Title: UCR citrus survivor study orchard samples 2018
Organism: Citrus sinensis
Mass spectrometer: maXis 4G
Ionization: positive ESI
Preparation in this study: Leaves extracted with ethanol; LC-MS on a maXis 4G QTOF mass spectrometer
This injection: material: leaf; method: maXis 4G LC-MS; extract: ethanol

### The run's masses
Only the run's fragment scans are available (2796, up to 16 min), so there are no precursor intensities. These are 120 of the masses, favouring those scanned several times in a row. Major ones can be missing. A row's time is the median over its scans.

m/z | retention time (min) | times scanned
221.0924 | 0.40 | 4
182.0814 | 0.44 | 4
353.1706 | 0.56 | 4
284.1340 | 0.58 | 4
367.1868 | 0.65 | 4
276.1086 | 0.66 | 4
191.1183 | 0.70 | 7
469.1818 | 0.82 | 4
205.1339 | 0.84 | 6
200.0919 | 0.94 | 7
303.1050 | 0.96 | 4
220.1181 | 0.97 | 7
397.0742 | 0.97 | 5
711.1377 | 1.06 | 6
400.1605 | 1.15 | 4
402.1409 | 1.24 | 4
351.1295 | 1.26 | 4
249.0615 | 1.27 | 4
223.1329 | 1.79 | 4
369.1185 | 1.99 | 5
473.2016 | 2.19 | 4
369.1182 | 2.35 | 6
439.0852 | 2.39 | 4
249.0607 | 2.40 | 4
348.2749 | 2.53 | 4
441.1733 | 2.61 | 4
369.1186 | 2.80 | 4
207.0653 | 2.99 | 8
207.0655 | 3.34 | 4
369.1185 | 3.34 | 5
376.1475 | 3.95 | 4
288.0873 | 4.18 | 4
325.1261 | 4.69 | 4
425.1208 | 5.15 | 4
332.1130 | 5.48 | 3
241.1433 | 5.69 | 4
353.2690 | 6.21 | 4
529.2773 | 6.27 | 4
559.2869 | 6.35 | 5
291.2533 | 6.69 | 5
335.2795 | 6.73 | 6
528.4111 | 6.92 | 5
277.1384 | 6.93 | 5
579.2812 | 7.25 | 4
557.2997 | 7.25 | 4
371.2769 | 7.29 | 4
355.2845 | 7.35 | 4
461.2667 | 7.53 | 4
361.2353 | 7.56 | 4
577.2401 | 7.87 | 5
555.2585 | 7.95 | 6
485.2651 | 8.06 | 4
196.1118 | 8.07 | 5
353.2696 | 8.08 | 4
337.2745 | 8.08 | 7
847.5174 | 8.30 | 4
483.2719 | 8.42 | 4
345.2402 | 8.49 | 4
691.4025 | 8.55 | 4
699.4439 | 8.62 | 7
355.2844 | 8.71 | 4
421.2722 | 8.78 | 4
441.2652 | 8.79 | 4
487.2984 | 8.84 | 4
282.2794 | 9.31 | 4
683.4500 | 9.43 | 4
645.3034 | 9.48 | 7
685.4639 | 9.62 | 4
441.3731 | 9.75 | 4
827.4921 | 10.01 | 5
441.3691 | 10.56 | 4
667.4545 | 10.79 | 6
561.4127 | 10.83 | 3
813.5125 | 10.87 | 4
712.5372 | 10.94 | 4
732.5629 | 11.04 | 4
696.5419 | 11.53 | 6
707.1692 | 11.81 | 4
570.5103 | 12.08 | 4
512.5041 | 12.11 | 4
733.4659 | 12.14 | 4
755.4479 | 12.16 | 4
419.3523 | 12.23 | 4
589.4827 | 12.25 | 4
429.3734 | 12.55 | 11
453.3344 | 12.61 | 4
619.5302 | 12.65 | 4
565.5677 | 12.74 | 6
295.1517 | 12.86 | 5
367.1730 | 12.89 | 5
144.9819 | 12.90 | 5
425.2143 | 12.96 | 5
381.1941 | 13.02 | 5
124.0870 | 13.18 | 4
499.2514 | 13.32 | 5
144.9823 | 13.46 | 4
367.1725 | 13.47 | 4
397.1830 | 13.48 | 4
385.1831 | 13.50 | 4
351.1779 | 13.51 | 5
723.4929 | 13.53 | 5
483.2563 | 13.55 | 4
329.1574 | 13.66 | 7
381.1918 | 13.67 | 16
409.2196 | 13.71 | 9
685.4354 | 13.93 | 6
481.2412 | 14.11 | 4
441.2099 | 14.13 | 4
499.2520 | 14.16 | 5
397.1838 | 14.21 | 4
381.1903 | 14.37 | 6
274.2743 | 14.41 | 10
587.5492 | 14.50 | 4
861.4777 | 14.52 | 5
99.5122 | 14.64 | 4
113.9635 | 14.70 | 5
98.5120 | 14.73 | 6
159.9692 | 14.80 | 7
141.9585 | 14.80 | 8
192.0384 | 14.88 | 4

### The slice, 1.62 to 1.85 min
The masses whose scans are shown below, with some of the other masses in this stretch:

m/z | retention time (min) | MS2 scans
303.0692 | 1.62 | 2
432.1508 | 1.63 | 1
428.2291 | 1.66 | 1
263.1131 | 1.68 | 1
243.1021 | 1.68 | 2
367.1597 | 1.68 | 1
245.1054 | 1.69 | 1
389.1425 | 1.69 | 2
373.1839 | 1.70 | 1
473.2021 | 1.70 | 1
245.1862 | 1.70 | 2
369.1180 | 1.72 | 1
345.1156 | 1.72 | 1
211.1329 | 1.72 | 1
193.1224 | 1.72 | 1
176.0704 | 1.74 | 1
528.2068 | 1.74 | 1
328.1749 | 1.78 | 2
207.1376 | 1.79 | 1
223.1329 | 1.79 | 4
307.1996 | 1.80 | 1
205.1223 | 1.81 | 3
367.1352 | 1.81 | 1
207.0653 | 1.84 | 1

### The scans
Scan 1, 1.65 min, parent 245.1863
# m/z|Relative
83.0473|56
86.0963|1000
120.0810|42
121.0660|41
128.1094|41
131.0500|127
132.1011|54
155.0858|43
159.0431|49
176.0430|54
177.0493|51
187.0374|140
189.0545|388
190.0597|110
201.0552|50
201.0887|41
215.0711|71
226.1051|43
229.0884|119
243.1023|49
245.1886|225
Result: C12H25N2O3+; most likely C12H24N2O3 as [M+H]+. No structure assigned. Estimated probability 0.86. Class: Carboxylic acids and derivatives.
Peaks: 245.1886: C12H25N2O3+ precursor; 132.1011: C6H14NO2+ (loss of C6H11NO); 131.0500: C9H7O+; 120.0810: C8H10N+; 86.0963: C5H12N+ (loss of C7H13NO3)
Chance of each structure for C12H24N2O3 [M+H]+: 0.05 H-Leu-Ile-OH, CCC(C)C(NC(=O)C(N)CC(C)C)C(=O)O; 0.05 Leucylleucine, CC(C)CC(N)C(=O)NC(CC(C)C)C(=O)O; 0.90 not listed

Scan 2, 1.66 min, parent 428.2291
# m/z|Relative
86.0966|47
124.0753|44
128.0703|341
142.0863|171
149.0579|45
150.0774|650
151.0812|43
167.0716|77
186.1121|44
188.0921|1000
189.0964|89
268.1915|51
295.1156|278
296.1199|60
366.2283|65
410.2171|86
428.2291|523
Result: Small ions: 150.0774 C6H8N5+, 142.0863 C7H12NO2+. No formula scored well. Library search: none.

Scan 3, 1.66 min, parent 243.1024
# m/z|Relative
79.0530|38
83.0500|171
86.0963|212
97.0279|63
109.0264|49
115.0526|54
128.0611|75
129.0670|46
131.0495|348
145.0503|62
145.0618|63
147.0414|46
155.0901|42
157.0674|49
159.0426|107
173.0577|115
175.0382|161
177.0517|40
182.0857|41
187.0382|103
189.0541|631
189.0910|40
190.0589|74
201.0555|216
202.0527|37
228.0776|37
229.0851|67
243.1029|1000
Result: Precursor loses C3H6 to 201.0555. Small ions: 86.0963 C5H12N+. No formula scored well. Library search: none.

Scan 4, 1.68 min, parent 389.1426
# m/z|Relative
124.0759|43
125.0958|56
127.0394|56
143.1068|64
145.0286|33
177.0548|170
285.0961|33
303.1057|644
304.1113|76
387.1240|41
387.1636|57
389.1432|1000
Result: C15H26NaO10+; most likely C15H26O10 as [M+Na]+. No structure assigned. Estimated probability 0.78.
Peaks: 389.1432: C15H26NaO10+ precursor; 303.1057: C11H20NaO8+ (loss of C4H6O2); 285.0961: C13H17O7+; 177.0548: C10H9O3+; 145.0286: C9H5O2+; 143.1068: C8H15O2+; 127.0394: C6H7O3+; 125.0958: C8H13O+

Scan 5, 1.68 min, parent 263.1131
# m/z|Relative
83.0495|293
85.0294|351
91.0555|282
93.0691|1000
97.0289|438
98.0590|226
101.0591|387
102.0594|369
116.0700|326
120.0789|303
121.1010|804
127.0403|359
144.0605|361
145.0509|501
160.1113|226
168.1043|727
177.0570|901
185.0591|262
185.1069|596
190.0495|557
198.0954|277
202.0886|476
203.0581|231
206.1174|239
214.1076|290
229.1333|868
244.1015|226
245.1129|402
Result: Precursor loses C6H10O5 to 101.0591, C6H12O6 to 83.0495. Small ions: 160.1113 C11H14N+, 145.0509 C7H5N4+, 116.0700 C5H10NO2+, 97.0289 C5H5O2+, 93.0691 C7H9+, 83.0495 C5H7O+. No formula scored well. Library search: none.

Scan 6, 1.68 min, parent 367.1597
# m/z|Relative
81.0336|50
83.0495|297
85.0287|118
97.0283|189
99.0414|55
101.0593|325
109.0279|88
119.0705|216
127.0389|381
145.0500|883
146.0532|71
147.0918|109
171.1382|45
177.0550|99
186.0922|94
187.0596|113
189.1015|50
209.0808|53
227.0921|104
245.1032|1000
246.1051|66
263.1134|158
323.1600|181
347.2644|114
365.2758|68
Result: Elutes with scan 4, and together they fit one molecule, C15H26O10, as [M+Na]+ there and [M+H]+ here. So this ion is probably C15H27O10+.
Peaks: 263.1134: C11H19O7+ (loss of C4H8O3); 245.1032: C11H17O6+ (loss of C4H10O4); 187.0596: C8H11O5+ (loss of C7H16O5); 177.0550: C10H9O3+; 171.1382: C10H19O2+ (loss of C5H8O8); 145.0500: C6H9O4+; 127.0389: C6H7O3+; 119.0705: C5H11O3+; 109.0279: C6H5O2+; 101.0593: C5H9O2+; 97.0283: C5H5O2+; 85.0287: C4H5O2+; 83.0495: C5H7O+; 81.0336: C5H5O+

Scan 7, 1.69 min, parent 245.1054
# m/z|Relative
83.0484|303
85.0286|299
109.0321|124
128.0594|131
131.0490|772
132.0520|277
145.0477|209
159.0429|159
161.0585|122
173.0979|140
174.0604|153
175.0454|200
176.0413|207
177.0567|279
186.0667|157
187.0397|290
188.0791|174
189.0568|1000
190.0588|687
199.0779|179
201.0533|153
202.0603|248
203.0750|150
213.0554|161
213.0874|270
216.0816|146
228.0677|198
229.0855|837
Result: Small ions: 85.0286 C4H5O2+. No formula scored well. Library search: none.

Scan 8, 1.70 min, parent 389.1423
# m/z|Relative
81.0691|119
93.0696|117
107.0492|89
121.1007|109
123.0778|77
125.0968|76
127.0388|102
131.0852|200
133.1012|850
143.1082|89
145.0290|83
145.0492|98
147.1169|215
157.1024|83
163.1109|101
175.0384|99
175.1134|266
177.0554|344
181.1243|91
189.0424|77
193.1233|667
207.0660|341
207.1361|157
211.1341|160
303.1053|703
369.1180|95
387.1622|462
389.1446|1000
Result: Small ions: 147.1169 C11H15+, 133.1012 C10H13+, 131.0852 C10H11+, 125.0968 C8H13O+, 121.1007 C9H13+, 107.0492 C7H7O+, 93.0696 C7H9+, 81.0691 C6H9+. No formula scored well. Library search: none.

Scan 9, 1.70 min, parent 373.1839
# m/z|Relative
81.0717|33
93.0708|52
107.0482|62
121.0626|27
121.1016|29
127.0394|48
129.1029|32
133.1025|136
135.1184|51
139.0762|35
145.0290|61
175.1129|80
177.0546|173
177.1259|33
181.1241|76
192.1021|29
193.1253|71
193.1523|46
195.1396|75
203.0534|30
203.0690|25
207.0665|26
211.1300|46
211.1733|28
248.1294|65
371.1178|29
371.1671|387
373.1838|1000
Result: Ion formula probably C16H30NaO8+. This ion alone may not settle the call.

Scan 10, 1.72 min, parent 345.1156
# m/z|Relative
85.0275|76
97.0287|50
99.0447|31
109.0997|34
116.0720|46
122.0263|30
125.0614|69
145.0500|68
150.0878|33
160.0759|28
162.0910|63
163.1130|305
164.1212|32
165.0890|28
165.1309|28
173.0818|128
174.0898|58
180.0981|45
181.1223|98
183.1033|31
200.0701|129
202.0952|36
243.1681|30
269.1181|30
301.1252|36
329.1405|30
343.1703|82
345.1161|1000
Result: Precursor loses CO2 to 301.1252. Small ions: 99.0447 C5H7O2+, 97.0287 C5H5O2+. No formula scored well. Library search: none.

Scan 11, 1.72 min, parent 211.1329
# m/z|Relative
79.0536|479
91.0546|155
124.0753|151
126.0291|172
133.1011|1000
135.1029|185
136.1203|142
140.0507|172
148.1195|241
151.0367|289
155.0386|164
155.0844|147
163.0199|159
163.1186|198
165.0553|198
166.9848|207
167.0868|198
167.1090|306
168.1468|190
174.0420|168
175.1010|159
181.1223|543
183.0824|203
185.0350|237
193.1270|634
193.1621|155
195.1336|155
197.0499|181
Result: Composition C12H19O3+; not identified further. Much of the strong signal is not assigned to this ion.

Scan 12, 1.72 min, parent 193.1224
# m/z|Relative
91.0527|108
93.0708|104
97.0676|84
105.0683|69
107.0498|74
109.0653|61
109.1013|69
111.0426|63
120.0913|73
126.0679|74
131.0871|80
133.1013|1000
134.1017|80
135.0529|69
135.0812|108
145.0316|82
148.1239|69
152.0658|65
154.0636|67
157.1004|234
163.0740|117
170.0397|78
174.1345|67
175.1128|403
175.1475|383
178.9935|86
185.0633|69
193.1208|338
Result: Composition C12H17O2+; not identified further. Estimated probability 0.99.
Peaks: 193.1208: C12H17O2+ precursor; 157.1004: C12H13+ (loss of 2 H2O); 135.0812: C9H11O+ (loss of C3H6O); 133.1013: C10H13+ (loss of C2H4O2); 109.1013: C8H13+ (loss of C4H4O2); 109.0653: C7H9O+ (loss of C5H8O); 107.0498: C7H7O+ (loss of C5H10O); 93.0708: C7H9+ (loss of C5H8O2)

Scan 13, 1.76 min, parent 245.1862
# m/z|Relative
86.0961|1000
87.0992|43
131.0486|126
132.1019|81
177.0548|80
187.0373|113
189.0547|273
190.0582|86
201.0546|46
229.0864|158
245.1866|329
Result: C12H25N2O3+; most likely C12H24N2O3 as [M+H]+. No structure assigned. Estimated probability 0.91. Class: Carboxylic acids and derivatives.
Peaks: 245.1866: C12H25N2O3+ precursor; 132.1019: C6H14NO2+ (loss of C6H11NO); 131.0486: C9H7O+; 86.0961: C5H12N+ (loss of C7H13NO3)
Chance of each structure for C12H24N2O3 [M+H]+: 0.25 Leucylleucine, CC(C)CC(N)C(=O)NC(CC(C)C)C(=O)O; 0.11 H-Leu-Ile-OH, CCC(C)C(NC(=O)C(N)CC(C)C)C(=O)O; 0.06 H-Ile-Leu-OH, CCC(C)C(N)C(=O)NC(CC(C)C)C(=O)O; 0.03 Isoleucylisoleucine, CCC(C)C(N)C(=O)NC(C(=O)O)C(C)CC; 0.55 not listed

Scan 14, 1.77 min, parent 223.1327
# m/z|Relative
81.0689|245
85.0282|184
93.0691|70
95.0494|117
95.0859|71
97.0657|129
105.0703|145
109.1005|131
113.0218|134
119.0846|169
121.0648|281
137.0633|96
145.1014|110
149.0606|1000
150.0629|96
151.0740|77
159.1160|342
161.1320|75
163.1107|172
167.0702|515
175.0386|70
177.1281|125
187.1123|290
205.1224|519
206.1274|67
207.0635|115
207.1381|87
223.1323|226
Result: Composition C13H19O3+; not identified further. Estimated probability 1.00.
Peaks: 223.1323: C13H19O3+ precursor; 205.1224: C13H17O2+ (loss of H2O); 187.1123: C13H15O+ (loss of 2 H2O); 177.1281: C12H17O+ (loss of CH2O2); 167.0702: C9H11O3+ (loss of C4H8); 163.1107: C11H15O+ (loss of C2H4O2); 161.1320: C12H17+ (loss of CH2O3); 159.1160: C12H15+ (loss of CH2O2 + H2O); 149.0606: C9H9O2+ (loss of C4H10O); 145.1014: C11H13+ (loss of C2H6O3); 121.0648: C8H9O+ (loss of C5H10O2); 119.0846: C9H11+ (loss of C4H8O3); 109.1005: C8H13+ (loss of C5H6O3); 105.0703: C8H9+ (loss of C5H10O3); 97.0657: C6H9O+ (loss of C7H10O2); 95.0859: C7H11+ (loss of C6H8O3); 95.0494: C6H7O+ (loss of C7H12O2); 93.0691: C7H9+ (loss of C6H10O3); 85.0282: C4H5O2+ (loss of C9H14O); 81.0689: C6H9+ (loss of C7H10O3)

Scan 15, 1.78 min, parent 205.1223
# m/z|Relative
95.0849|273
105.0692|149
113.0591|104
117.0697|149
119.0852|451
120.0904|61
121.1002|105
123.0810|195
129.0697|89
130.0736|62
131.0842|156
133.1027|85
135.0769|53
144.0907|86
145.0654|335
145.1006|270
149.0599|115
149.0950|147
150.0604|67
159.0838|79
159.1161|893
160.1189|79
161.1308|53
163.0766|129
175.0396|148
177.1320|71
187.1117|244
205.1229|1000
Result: Composition C13H17O2+; not identified further. Estimated probability 1.00.
Peaks: 205.1229: C13H17O2+ precursor; 187.1117: C13H15O+ (loss of H2O); 159.1161: C12H15+ (loss of CH2O2); 149.0599: C9H9O2+ (loss of C4H8); 145.1006: C11H13+ (loss of C2H4O2); 145.0654: C10H9O+ (loss of C3H8O); 129.0697: C10H9+ (loss of C3H8O2); 123.0810: C8H11O+ (loss of C5H6O); 121.1002: C9H13+ (loss of C4H4O2); 119.0852: C9H11+ (loss of C4H6O2); 117.0697: C9H9+ (loss of C4H8O2); 113.0591: C6H9O2+ (loss of C7H8); 105.0692: C8H9+ (loss of C5H8O2); 95.0849: C7H11+ (loss of C6H6O2)

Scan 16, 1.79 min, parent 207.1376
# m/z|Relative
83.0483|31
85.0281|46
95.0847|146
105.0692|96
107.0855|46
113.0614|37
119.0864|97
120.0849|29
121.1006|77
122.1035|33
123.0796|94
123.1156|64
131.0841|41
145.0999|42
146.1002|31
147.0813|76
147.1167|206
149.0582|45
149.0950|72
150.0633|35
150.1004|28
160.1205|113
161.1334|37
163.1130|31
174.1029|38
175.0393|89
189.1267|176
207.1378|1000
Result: Composition C13H19O2+; not identified further. Estimated probability 0.99.
Peaks: 207.1378: C13H19O2+ precursor; 189.1267: C13H17O+ (loss of H2O); 174.1029: C12H14O+•; 161.1334: C12H17+ (loss of CH2O2); 147.1167: C11H15+ (loss of C2H4O2); 147.0813: C10H11O+ (loss of C3H8O); 123.0796: C8H11O+ (loss of C5H8O); 121.1006: C9H13+ (loss of C4H6O2); 119.0864: C9H11+ (loss of C4H8O2); 107.0855: C8H11+ (loss of C5H8O2); 105.0692: C8H9+ (loss of C5H10O2); 95.0847: C7H11+ (loss of C6H8O2); 85.0281: C4H5O2+ (loss of C9H14); 83.0483: C5H7O+ (loss of C8H12O)

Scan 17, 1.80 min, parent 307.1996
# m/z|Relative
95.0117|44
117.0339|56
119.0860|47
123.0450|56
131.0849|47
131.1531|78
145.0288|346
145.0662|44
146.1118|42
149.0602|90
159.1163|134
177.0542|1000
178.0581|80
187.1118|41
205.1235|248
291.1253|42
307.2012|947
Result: Ion formula probably C17H27N2O3+. Estimated probability 0.69.
Peaks: 307.2012: C17H27N2O3+ precursor; 187.1118: C13H15O+ (loss of C4H12N2O2); 177.0542: C10H9O3+ (loss of C7H18N2); 159.1163: C12H15+ (loss of C5H12N2O3); 149.0602: C9H9O2+ (loss of C8H18N2O); 145.0288: C9H5O2+; 131.0849: C10H11+ (loss of C7H16N2O3); 119.0860: C9H11+ (loss of C8H16N2O3); 117.0339: C8H5O+ (loss of C9H22N2O2)

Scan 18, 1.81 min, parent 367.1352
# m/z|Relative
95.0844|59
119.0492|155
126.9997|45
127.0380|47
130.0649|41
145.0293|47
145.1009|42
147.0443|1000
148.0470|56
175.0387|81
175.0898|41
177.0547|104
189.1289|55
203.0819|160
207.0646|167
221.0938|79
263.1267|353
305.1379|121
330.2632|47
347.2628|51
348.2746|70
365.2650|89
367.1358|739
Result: C16H24NaO8+; most likely C16H24O8 as [M+Na]+. No structure assigned. Estimated probability 0.77.
Peaks: 367.1358: C16H24NaO8+ precursor; 207.0646: C11H11O4+; 177.0547: C10H9O3+; 175.0387: C10H7O3+; 147.0443: C9H7O2+; 145.1009: C11H13+; 145.0293: C9H5O2+; 127.0380: C6H7O3+; 126.9997: C3H4NaO4+; 119.0492: C8H7O+

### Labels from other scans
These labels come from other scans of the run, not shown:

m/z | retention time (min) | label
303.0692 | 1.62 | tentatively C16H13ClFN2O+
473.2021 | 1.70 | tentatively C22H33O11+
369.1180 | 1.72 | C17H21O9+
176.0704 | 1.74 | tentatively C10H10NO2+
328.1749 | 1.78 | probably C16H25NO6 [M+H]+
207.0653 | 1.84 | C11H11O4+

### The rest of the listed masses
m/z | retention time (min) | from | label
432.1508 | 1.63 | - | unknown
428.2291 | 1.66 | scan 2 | unknown
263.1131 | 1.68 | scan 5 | unknown
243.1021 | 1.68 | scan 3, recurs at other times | unknown (perhaps background, or a peak's tail)
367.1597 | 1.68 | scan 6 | probably C15H26O10 [M+H]+
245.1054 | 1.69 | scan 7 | unknown
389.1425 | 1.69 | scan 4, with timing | probably [M+Na]+ of the molecule that gives 367.1597 (C15H26O10)
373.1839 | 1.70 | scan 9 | tentatively C16H30NaO8+
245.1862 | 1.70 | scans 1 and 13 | probably C12H24N2O3 [M+H]+
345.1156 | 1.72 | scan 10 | unknown
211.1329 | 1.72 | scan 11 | probably C12H19O3+ (the spectrum may be mixed)
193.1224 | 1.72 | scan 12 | C12H17O2+
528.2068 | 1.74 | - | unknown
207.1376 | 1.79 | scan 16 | C13H19O2+
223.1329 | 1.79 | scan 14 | C13H19O3+
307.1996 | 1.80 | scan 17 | tentatively C17H27N2O3+
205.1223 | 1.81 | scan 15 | C13H17O2+
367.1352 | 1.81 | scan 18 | probably C16H24O8 [M+Na]+

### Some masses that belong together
- At 1.68 min, 2 masses probably come from one molecule, C15H26O10: 367.1597 [M+H]+ and 389.1425 [M+Na]+.